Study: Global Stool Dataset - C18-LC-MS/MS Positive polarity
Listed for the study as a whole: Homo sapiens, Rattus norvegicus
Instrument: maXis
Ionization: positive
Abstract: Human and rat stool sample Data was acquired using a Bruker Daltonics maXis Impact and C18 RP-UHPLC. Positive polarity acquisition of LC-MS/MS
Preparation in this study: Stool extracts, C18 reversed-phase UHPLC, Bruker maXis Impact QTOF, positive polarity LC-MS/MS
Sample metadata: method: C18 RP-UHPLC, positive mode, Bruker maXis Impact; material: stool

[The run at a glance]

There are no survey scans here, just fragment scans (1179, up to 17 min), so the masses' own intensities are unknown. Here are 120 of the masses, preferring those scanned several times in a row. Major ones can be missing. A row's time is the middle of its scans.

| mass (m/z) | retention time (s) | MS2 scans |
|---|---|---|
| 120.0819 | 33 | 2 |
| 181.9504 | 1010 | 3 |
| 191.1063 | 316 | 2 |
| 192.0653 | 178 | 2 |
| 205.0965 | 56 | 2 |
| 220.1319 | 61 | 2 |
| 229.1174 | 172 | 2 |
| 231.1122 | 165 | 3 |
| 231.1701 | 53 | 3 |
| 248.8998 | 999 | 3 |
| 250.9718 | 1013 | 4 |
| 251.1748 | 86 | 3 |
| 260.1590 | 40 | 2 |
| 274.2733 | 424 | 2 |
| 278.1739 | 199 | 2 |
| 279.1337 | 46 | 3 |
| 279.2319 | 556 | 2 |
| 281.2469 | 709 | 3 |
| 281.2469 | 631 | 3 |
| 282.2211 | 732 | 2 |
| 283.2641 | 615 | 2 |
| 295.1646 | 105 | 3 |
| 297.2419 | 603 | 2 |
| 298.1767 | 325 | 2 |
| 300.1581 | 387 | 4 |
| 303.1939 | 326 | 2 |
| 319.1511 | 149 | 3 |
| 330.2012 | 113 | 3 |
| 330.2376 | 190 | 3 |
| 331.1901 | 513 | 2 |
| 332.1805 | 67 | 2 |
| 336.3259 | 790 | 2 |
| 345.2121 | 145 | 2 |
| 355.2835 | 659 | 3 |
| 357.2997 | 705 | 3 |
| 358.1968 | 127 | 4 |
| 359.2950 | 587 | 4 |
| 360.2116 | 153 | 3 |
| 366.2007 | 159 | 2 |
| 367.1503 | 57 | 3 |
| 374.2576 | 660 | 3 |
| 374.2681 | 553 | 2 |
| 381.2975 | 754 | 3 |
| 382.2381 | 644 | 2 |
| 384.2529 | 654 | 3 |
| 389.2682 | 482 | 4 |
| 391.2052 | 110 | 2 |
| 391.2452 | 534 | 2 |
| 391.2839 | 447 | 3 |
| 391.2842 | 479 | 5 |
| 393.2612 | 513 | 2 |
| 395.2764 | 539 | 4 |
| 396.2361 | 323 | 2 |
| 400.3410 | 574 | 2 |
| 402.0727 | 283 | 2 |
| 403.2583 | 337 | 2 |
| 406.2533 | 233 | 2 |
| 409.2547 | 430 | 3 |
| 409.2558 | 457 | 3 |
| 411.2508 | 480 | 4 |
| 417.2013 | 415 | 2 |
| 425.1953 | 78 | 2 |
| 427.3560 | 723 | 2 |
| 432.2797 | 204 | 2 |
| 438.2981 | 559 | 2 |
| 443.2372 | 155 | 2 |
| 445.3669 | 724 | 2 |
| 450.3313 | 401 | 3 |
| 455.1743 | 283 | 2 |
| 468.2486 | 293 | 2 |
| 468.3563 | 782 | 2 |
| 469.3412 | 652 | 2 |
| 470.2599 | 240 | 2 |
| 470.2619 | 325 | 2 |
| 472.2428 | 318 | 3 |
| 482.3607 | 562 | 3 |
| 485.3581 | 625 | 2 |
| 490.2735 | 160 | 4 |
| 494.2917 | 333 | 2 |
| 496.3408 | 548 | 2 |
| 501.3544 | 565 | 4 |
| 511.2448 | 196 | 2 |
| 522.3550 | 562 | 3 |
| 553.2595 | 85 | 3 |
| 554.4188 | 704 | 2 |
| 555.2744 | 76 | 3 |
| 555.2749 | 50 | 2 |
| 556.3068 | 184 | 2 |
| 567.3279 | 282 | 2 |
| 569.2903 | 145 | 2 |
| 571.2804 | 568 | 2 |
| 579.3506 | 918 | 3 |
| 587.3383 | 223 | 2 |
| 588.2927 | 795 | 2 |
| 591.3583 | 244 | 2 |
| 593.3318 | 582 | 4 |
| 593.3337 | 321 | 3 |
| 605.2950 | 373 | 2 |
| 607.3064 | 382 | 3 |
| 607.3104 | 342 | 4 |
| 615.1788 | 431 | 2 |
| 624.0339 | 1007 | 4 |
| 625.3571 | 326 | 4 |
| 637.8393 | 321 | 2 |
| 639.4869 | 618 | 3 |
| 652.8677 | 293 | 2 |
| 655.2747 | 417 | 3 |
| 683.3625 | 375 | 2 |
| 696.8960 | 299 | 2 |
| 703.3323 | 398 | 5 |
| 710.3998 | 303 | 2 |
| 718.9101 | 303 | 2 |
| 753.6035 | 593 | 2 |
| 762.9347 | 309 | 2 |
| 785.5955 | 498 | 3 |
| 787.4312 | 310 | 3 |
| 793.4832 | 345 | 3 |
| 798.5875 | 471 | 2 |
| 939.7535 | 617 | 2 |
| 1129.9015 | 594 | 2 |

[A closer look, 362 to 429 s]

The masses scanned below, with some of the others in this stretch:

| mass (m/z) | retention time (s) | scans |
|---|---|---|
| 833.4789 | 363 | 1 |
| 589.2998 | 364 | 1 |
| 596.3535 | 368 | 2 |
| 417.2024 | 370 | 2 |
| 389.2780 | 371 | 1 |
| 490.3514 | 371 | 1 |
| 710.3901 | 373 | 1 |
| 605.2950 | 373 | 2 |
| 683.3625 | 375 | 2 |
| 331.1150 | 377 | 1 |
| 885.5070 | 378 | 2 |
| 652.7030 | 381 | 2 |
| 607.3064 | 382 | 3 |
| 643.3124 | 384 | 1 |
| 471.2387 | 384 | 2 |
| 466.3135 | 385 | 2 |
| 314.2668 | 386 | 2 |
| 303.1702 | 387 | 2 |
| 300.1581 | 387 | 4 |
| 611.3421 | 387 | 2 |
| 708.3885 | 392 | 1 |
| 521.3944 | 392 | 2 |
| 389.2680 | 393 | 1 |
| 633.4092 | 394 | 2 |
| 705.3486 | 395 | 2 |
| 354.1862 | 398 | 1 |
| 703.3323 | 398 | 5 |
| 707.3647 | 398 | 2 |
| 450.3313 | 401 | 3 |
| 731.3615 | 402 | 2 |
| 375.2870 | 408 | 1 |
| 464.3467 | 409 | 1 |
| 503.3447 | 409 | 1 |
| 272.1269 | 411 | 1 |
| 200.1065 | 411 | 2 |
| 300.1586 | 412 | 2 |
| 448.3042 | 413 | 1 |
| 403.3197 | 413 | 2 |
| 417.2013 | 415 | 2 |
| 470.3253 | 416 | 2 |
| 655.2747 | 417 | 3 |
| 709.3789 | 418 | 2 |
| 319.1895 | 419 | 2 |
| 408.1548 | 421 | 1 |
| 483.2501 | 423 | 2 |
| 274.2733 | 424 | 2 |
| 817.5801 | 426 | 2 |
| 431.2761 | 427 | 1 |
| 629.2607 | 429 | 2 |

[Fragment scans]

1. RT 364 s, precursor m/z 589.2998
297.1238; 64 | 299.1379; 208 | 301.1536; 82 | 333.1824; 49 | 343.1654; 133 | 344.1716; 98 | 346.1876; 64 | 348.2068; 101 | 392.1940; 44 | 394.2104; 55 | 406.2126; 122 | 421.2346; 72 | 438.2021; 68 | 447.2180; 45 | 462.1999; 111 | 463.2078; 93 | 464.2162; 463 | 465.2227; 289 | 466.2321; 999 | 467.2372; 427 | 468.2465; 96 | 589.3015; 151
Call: Likely formula C33H40N4O6 ([M+H]+, ion C33H41N4O6+).
Assigned peaks:
- 589.3015 C33H41N4O6+ precursor
- 468.2465 C26H34N3O5+
- 466.2321 C26H32N3O5+
- 465.2227 C26H31N3O5+•
- 464.2162 C26H30N3O5+
- 463.2078 C28H31O6+
- 462.1999 C26H28N3O5+
- 438.2021 C24H28N3O5+
- 406.2126 C24H28N3O3+
- 394.2104 C23H28N3O3+
- 392.1940 C23H26N3O3+
- 348.2068 C22H26N3O+
- 343.1654 C19H23N2O4+
- 301.1536 C17H21N2O3+
- 299.1379 C17H19N2O3+
- 297.1238 C17H17N2O3+
Possible structures for C33H40N4O6 [M+H]+ (probability):
- C=CC1=C(C)C(CC2=NC(=Cc3[nH]c(CC4NC(=O)C(C)=C4CC)c(C)c3CCC(=O)O)C(CCC(=O)O)=C2C)NC1=O, p=0.48
- none of these, p=0.52

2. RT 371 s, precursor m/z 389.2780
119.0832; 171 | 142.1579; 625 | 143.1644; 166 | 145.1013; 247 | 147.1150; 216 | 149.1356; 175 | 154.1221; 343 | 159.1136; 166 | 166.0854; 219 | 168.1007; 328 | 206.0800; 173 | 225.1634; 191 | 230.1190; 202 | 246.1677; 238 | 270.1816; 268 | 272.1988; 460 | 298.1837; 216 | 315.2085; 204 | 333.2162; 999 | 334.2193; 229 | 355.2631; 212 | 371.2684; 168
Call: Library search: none. Tentative formulas, best first: C23H37N2O3+, score 0.65. If right, neutral C23H36N2O3, [M+H]+. Assuming C23H37N2O3+: assigned ions: 371.2684 C23H35N2O2+, 333.2162 C19H29N2O3+, 272.1988 C18H26NO+, 225.1634 C17H21+, 206.0800 C11H12NO3+, 168.1007 C9H14NO2+, 166.0854 C9H12NO2+, 154.1221 C9H16NO+, 145.1013 C11H13+, 142.1579 C9H20N+. Mass differences fit H2O to 371.2684, C4H8 to 333.2162.

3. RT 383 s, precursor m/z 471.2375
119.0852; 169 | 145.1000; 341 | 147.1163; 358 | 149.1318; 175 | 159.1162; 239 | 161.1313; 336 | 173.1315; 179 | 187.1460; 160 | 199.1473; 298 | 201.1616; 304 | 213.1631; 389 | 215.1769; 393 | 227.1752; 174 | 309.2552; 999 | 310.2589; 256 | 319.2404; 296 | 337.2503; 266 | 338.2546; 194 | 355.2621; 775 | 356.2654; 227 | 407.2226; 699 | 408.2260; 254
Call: The ion is C24H39O7S+.
Assigned peaks:
- 407.2226 C23H35O4S+ loss of CH2O2 + H2O
- 309.2552 C23H33+
- 213.1631 C16H21+
- 199.1473 C15H19+
- 173.1315 C13H17+
- 161.1313 C12H17+
- 159.1162 C12H15+
- 149.1318 C11H17+
- 147.1163 C11H15+
- 145.1000 C11H13+
- 119.0852 C9H11+
Possible structures for C24H38O7S [M+H]+ (probability):
- CC(CCC(=O)O)C1CCC2C3CCC4CC(OS(=O)(=O)O)CCC4(C)C3CC(=O)C12C (in silico), p=0.13
- none of these, p=0.87

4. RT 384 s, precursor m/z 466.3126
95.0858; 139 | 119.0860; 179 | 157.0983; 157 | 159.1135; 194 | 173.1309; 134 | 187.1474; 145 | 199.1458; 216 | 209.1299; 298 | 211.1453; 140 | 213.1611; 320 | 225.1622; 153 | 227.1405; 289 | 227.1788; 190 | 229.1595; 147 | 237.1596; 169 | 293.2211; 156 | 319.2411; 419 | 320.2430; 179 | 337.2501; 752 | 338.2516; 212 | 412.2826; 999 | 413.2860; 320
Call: C26H43NO6, [M+H]+: glycocholic acid or an isomer (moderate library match). CC(CCC(=O)NCC(=O)O)C1CCC2C3C(O)CC4CC(O)CCC4(C)C3CC(O)C12C The isomer glycohyocholic acid (CC(CCC(=O)NCC(=O)O)C1CCC2C3C(O)C(O)C4CC(O)CCC4(C)C3CCC12C) fits about as well.
Assigned peaks:
- 412.2826 C26H38NO3+ loss of 3 H2O
- 337.2501 C24H33O+
- 319.2411 C24H31+
- 229.1595 C16H21O+
- 227.1788 C17H23+
- 225.1622 C17H21+
- 187.1474 C14H19+
- 173.1309 C13H17+
- 119.0860 C9H11+

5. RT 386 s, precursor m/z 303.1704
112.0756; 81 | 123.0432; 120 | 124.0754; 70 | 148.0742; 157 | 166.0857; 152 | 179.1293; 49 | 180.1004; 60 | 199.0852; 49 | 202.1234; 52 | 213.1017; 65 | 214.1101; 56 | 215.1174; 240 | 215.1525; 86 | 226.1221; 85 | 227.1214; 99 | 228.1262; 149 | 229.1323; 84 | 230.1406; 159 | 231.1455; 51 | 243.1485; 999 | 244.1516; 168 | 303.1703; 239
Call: The ion is C17H23N2O3+.
Assigned peaks:
- 303.1703 C17H23N2O3+ precursor
- 243.1485 C15H19N2O+ loss of C2H4O2
- 230.1406 C14H18N2O+•
- 229.1323 C14H17N2O+ loss of C3H6O2
- 228.1262 C14H16N2O+•
- 226.1221 C15H16NO+ loss of C2H7NO2
- 215.1525 C14H19N2+ loss of C3H4O3
- 215.1174 C13H15N2O+ loss of C4H8O2
- 213.1017 C13H13N2O+ loss of C4H10O2
- 202.1234 C13H16NO+
- 199.0852 C12H11N2O+
- 180.1004 C10H14NO2+
- 166.0857 C9H12NO2+
- 148.0742 C9H10NO+
- 124.0754 C7H10NO+
- 123.0432 C7H7O2+
- 112.0756 C6H10NO+

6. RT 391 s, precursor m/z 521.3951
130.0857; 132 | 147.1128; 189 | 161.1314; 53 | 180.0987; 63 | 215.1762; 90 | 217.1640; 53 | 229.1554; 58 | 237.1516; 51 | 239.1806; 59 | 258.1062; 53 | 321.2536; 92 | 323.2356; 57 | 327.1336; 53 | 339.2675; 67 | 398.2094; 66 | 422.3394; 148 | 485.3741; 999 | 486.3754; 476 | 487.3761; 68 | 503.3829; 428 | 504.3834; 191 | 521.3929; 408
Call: Likely formula C30H52N2O5 ([M+H]+, ion C30H53N2O5+).
Assigned peaks:
- 521.3929 C30H53N2O5+ precursor
- 503.3829 C30H51N2O4+ loss of H2O
- 485.3741 C30H49N2O3+ loss of 2 H2O
- 422.3394 C29H44NO+
- 321.2536 C19H33N2O2+
- 229.1554 C11H21N2O3+
- 215.1762 C11H23N2O2+
- 161.1314 C12H17+
- 147.1128 C6H15N2O2+
- 130.0857 C6H12NO2+
Possible structures for C30H52N2O5 [M+H]+ (probability):
- Lys-CDCA, CC(CCC(=O)NC(CCCCN)C(=O)O)C1CCC2C3C(O)CC4CC(O)CCC4(C)C3CCC12C, p=0.12
- CC(CCC(=O)NCCCCC(N)C(=O)O)C1CCC2C3C(O)CC4CC(O)CCC4(C)C3CCC12C (in silico), p=0.07
- Lys-DCA, CC(CCC(=O)NC(CCCCN)C(=O)O)C1CCC2C3CCC4CC(O)CCC4(C)C3CC(O)C12C, p=0.04
- none of these, p=0.77

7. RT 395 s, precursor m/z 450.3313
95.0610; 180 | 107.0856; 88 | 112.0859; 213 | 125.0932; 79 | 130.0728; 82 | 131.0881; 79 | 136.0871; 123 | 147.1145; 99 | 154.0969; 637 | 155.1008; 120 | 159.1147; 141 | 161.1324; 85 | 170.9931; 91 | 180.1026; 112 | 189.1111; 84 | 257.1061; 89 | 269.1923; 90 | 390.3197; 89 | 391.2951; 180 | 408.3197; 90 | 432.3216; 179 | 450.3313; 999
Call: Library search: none. Tentative formulas, best first: C25H44N3O4+, score 0.80. If right, neutral C25H43N3O4, [M+H]+. Assuming C25H44N3O4+: fragment formulas: 432.3216 C25H42N3O3+, 408.3197 C23H42N3O3+, 391.2951 C23H39N2O3+, 189.1111 C9H17O4+, 180.1026 C10H14NO2+, 161.1324 C12H17+, 154.0969 C7H12N3O+, 136.0871 C7H10N3+, 112.0859 C5H10N3+, 107.0856 C8H11+, 95.0610 C5H7N2+. Mass differences fit H2O to 432.3216, C2H2O to 408.3197.

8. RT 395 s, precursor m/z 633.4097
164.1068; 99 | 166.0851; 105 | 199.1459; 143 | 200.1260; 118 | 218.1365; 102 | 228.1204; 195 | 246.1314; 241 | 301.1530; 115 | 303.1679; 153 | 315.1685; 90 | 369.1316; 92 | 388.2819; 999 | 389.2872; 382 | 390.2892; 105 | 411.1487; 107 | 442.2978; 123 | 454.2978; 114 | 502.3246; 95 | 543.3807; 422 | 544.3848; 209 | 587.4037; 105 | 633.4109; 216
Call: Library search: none. No formula scored well. Mass differences fit CH2O2 to 587.4037.

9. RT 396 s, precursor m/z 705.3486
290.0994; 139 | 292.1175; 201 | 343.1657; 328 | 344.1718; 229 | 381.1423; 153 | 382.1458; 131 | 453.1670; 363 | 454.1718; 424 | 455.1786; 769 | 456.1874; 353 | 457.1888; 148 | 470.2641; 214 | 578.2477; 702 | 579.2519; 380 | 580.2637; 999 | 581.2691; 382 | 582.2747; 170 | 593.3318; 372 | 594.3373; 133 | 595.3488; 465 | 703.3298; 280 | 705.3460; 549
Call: Tentative composition C38H49N4O9+. This ion alone may not settle the call.
Assigned peaks:
- 705.3460 C38H49N4O9+ precursor
- 593.3318 C33H45N4O6+
- 580.2637 C31H38N3O8+
- 578.2477 C31H36N3O8+
- 470.2641 C26H36N3O5+
- 456.1874 C24H28N2O7+•
- 454.1718 C24H26N2O7+•
- 381.1423 C21H21N2O5+
- 343.1657 C19H23N2O4+
- 292.1175 C15H18NO5+

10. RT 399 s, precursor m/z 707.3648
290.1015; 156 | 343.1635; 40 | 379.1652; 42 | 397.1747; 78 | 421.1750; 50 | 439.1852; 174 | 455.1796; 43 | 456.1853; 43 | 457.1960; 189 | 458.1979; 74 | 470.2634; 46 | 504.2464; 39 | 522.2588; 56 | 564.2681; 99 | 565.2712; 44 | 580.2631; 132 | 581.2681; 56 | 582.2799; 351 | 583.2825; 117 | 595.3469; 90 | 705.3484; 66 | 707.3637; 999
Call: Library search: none. Tentative formulas, best first: C38H51N4O9+, score 0.13.

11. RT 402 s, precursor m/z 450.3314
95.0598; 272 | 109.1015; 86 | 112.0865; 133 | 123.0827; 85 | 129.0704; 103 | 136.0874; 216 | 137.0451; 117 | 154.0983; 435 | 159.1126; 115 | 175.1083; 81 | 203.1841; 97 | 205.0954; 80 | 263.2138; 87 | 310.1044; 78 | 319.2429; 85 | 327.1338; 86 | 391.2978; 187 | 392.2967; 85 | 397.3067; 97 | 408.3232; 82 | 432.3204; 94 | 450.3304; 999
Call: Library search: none. Tentative formulas, best first: C25H44N3O4+, score 0.77. If right, neutral C25H43N3O4, [M+H]+. Assuming C25H44N3O4+: assigned ions: 432.3204 C25H42N3O3+, 408.3232 C23H42N3O3+, 397.3067 C22H41N2O4+, 319.2429 C24H31+, 205.0954 C11H13N2O2+, 175.1083 C7H15N2O3+, 159.1126 C7H15N2O2+, 136.0874 C7H10N3+, 129.0704 C10H9+, 112.0865 C5H10N3+, 109.1015 C8H13+, 95.0598 C5H7N2+. Mass differences fit H2O to 432.3204.

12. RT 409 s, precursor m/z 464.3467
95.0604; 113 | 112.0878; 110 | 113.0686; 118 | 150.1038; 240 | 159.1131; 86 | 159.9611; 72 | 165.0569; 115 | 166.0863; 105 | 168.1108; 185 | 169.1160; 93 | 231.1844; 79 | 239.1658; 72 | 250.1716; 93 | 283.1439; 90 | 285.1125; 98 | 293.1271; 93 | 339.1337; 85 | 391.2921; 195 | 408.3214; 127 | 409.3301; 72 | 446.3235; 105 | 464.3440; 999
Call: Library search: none. No formula scored well. Small ions: 95.0604 C5H7N2+.

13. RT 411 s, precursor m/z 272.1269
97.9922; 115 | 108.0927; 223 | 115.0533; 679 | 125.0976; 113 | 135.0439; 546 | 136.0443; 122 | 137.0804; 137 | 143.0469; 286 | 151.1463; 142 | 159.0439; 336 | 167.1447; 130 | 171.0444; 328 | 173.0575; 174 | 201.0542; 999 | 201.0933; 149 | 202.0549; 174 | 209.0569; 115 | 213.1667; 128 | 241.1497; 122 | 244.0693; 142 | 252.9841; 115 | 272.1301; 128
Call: The ion is C16H18NO3+.

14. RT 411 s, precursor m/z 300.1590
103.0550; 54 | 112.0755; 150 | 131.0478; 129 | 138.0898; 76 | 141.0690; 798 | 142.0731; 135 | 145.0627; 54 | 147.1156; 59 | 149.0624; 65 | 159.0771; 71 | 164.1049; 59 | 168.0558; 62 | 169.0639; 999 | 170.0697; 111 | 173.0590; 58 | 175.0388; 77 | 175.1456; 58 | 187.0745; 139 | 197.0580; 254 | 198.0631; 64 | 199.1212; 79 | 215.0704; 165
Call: Tentatively O=C(C=CC=CC=Cc1ccc(O)c(O)c1)N1CCCCC1 (C18H21NO3, [M+H]+).
Assigned peaks:
- 215.0704 C13H11O3+ loss of C5H11N
- 197.0580 C13H9O2+
- 187.0745 C12H11O2+
- 175.0388 C10H7O3+
- 173.0590 C11H9O2+
- 169.0639 C12H9O+
- 147.1156 C11H15+
- 141.0690 C11H9+
- 131.0478 C9H7O+
- 112.0755 C6H10NO+
- 103.0550 C8H7+
Possible structures for C18H21NO3 [M+H]+ (probability):
- O=C(C=CC=CC=Cc1ccc(O)c(O)c1)N1CCCCC1, p=0.65
- none of these, p=0.35

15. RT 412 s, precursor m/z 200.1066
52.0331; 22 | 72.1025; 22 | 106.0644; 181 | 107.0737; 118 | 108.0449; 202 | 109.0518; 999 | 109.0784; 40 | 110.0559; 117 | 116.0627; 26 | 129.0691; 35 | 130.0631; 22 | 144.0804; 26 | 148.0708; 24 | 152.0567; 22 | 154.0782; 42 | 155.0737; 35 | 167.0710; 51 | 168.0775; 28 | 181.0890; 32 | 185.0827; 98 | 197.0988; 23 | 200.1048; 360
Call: Likely formula C13H13NO ([M+H]+, ion C13H14NO+).
Assigned peaks:
- 200.1048 C13H14NO+ precursor
- 109.0518 C6H7NO+•
- 108.0449 C6H6NO+ loss of C7H8
- 107.0737 C7H9N+•
- 106.0644 C7H8N+ loss of C6H6O

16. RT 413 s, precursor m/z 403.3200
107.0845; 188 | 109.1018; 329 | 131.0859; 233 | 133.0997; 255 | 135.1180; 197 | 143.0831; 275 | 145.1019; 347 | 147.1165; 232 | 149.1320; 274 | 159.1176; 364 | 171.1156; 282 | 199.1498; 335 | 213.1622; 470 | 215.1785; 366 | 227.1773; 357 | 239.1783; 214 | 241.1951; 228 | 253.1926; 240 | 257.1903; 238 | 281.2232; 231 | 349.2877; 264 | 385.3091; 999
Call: The ion is C26H43O3+.

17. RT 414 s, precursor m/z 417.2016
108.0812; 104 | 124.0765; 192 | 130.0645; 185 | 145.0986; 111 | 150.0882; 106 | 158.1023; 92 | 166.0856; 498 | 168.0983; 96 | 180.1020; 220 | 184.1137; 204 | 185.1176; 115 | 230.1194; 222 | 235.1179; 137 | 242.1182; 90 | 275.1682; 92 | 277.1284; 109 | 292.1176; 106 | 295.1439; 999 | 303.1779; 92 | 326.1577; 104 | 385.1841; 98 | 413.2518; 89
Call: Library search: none. No formula scored well. Small ions: 130.0645 C9H8N+, 108.0812 C7H10N+. Commonly read as 130.0645 (indole methylene), though other structures fit.

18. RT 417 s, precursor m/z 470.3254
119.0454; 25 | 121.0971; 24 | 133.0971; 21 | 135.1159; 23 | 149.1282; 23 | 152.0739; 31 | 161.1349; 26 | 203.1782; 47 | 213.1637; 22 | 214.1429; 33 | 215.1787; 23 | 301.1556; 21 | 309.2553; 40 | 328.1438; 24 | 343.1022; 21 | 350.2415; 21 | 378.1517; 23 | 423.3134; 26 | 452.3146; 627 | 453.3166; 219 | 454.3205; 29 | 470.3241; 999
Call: Tentative composition C29H44NO4+.
Assigned peaks:
- 470.3241 C29H44NO4+ precursor
- 452.3146 C29H42NO3+ loss of H2O
- 309.2553 C23H33+
- 214.1429 C11H20NO3+
- 203.1782 C15H23+

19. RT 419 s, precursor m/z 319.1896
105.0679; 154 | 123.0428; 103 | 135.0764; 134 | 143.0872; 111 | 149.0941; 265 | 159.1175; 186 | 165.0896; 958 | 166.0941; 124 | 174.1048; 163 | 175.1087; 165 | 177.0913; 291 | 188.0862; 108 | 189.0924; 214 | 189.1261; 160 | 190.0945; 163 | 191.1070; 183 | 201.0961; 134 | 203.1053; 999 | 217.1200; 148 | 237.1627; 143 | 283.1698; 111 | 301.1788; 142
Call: Likely formula C19H26O4 ([M+H]+, ion C19H27O4+).
Assigned peaks:
- 301.1788 C19H25O3+ loss of H2O
- 283.1698 C19H23O2+ loss of 2 H2O
- 237.1627 C18H21+
- 203.1053 C13H15O2+
- 191.1070 C12H15O2+
- 189.1261 C13H17O+
- 177.0913 C11H13O2+
- 165.0896 C10H13O2+
- 123.0428 C7H7O2+
Possible structures for C19H26O4 [M+H]+ (probability):
- CC(=CCC1=C(C)C(=O)C(C)=C(C)C1=O)CCCCCC(=O)O, p=0.05
- CC(=O)OCCCCC(C)=CCC1=C(C)C(=O)C(C)=C(C)C1=O, p=0.05
- COC(=O)C1(C)CCCC2(C)c3cc(OC)c(O)cc3CCC12, p=0.03
- none of these, p=0.87

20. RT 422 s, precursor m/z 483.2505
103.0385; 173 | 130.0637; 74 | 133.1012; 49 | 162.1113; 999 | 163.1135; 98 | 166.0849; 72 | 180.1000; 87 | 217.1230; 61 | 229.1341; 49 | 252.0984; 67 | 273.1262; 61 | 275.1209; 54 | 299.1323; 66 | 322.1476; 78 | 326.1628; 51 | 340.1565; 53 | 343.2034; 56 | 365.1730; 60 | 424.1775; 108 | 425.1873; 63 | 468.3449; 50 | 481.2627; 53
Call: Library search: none. No formula scored well. Mass differences fit C3H9N to 424.1775. Small ions: 103.0385 C4H7O3+.

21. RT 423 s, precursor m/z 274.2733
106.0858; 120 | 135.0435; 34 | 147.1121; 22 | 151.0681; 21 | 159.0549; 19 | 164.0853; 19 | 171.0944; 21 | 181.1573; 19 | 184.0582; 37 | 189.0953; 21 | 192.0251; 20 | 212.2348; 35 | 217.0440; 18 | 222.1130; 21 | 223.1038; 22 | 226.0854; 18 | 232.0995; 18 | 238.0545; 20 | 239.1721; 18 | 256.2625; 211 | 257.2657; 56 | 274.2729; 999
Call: Likely formula C16H35NO2 ([M+H]+, ion C16H36NO2+).
Assigned peaks:
- 274.2729 C16H36NO2+ precursor
- 256.2625 C16H34NO+ loss of H2O
- 106.0858 C4H12NO2+

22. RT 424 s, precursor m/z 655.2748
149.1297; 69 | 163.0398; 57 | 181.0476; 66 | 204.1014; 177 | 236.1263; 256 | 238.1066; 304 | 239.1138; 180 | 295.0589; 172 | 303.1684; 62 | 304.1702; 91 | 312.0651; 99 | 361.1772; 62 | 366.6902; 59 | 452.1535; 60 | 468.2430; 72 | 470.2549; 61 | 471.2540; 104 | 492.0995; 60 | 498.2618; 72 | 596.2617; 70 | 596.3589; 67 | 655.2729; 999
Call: Tentative composition C34H40N4NaO8+. This ion alone may not settle the call.
Assigned peaks:
- 655.2729 C34H40N4NaO8+ precursor
- 452.1535 C22H25N2NaO7+•
- 304.1702 C21H22NO+
- 238.1066 C12H16NO4+
- 204.1014 C12H14NO2+
- 163.0398 C10H6NNa+•

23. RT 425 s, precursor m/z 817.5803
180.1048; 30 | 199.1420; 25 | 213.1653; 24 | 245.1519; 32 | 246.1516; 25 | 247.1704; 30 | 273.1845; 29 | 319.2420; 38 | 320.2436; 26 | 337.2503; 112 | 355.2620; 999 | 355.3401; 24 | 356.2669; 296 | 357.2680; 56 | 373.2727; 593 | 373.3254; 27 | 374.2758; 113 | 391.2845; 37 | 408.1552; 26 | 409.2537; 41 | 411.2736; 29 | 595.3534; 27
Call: The ion is C48H81O10+.
Assigned peaks:
- 409.2537 C30H33O+
- 373.2727 C24H37O3+
- 355.2620 C24H35O2+
- 337.2503 C24H33O+

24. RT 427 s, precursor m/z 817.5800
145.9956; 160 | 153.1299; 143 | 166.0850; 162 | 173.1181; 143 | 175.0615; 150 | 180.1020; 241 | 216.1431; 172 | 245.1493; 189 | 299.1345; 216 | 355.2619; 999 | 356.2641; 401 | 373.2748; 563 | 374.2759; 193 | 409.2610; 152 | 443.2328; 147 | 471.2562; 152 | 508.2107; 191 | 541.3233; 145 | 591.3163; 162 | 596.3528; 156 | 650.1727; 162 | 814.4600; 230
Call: The ion is C48H81O10+. This scan alone may not settle the call.

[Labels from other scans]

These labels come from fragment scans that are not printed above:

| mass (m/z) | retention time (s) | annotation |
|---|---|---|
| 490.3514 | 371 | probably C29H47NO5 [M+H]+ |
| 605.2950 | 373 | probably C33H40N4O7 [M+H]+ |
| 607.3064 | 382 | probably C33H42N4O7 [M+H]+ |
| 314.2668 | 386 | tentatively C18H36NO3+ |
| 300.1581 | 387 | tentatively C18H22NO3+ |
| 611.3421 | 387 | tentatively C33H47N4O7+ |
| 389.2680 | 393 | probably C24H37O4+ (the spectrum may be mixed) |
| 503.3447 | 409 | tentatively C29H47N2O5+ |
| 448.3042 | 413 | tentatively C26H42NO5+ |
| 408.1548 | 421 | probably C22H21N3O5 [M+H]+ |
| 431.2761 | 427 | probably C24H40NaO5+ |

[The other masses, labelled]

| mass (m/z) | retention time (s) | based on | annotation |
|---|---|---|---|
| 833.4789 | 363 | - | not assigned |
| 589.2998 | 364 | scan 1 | probably C33H40N4O6 [M+H]+ |
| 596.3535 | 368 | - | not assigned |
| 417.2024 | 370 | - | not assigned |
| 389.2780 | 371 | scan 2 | not assigned |
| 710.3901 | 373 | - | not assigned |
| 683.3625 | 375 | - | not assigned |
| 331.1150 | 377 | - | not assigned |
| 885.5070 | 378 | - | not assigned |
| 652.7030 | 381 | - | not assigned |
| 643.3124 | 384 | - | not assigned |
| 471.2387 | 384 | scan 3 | C24H39O7S+ |
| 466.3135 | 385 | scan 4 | tentatively glycocholic acid or an isomer, C26H43NO6 [M+H]+ |
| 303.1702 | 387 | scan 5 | C17H23N2O3+ |
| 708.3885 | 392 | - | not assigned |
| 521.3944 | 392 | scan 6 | probably C30H52N2O5 [M+H]+ |
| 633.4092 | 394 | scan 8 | not assigned |
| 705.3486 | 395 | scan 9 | tentatively C38H49N4O9+ |
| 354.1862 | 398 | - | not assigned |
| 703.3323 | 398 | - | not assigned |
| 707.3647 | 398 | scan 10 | not assigned |
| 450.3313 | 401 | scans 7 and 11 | not assigned |
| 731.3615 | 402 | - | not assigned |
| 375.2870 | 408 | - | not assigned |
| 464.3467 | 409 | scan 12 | not assigned |
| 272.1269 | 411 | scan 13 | probably C16H18NO3+ |
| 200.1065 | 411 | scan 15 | probably C13H13NO [M+H]+ |
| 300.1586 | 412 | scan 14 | tentatively O=C(C=CC=CC=Cc1ccc(O)c(O)c1)N1CCCCC1, C18H21NO3 [M+H]+ |
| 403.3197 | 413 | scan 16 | probably C26H43O3+ |
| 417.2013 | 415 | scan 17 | not assigned |
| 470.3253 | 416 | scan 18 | tentatively C29H44NO4+ |
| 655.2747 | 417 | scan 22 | tentatively C34H40N4NaO8+ |
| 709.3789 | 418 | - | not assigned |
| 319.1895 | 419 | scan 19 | probably C19H26O4 [M+H]+ |
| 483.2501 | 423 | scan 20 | not assigned |
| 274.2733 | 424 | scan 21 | probably C16H35NO2 [M+H]+ |
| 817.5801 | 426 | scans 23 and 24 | C48H81O10+ |
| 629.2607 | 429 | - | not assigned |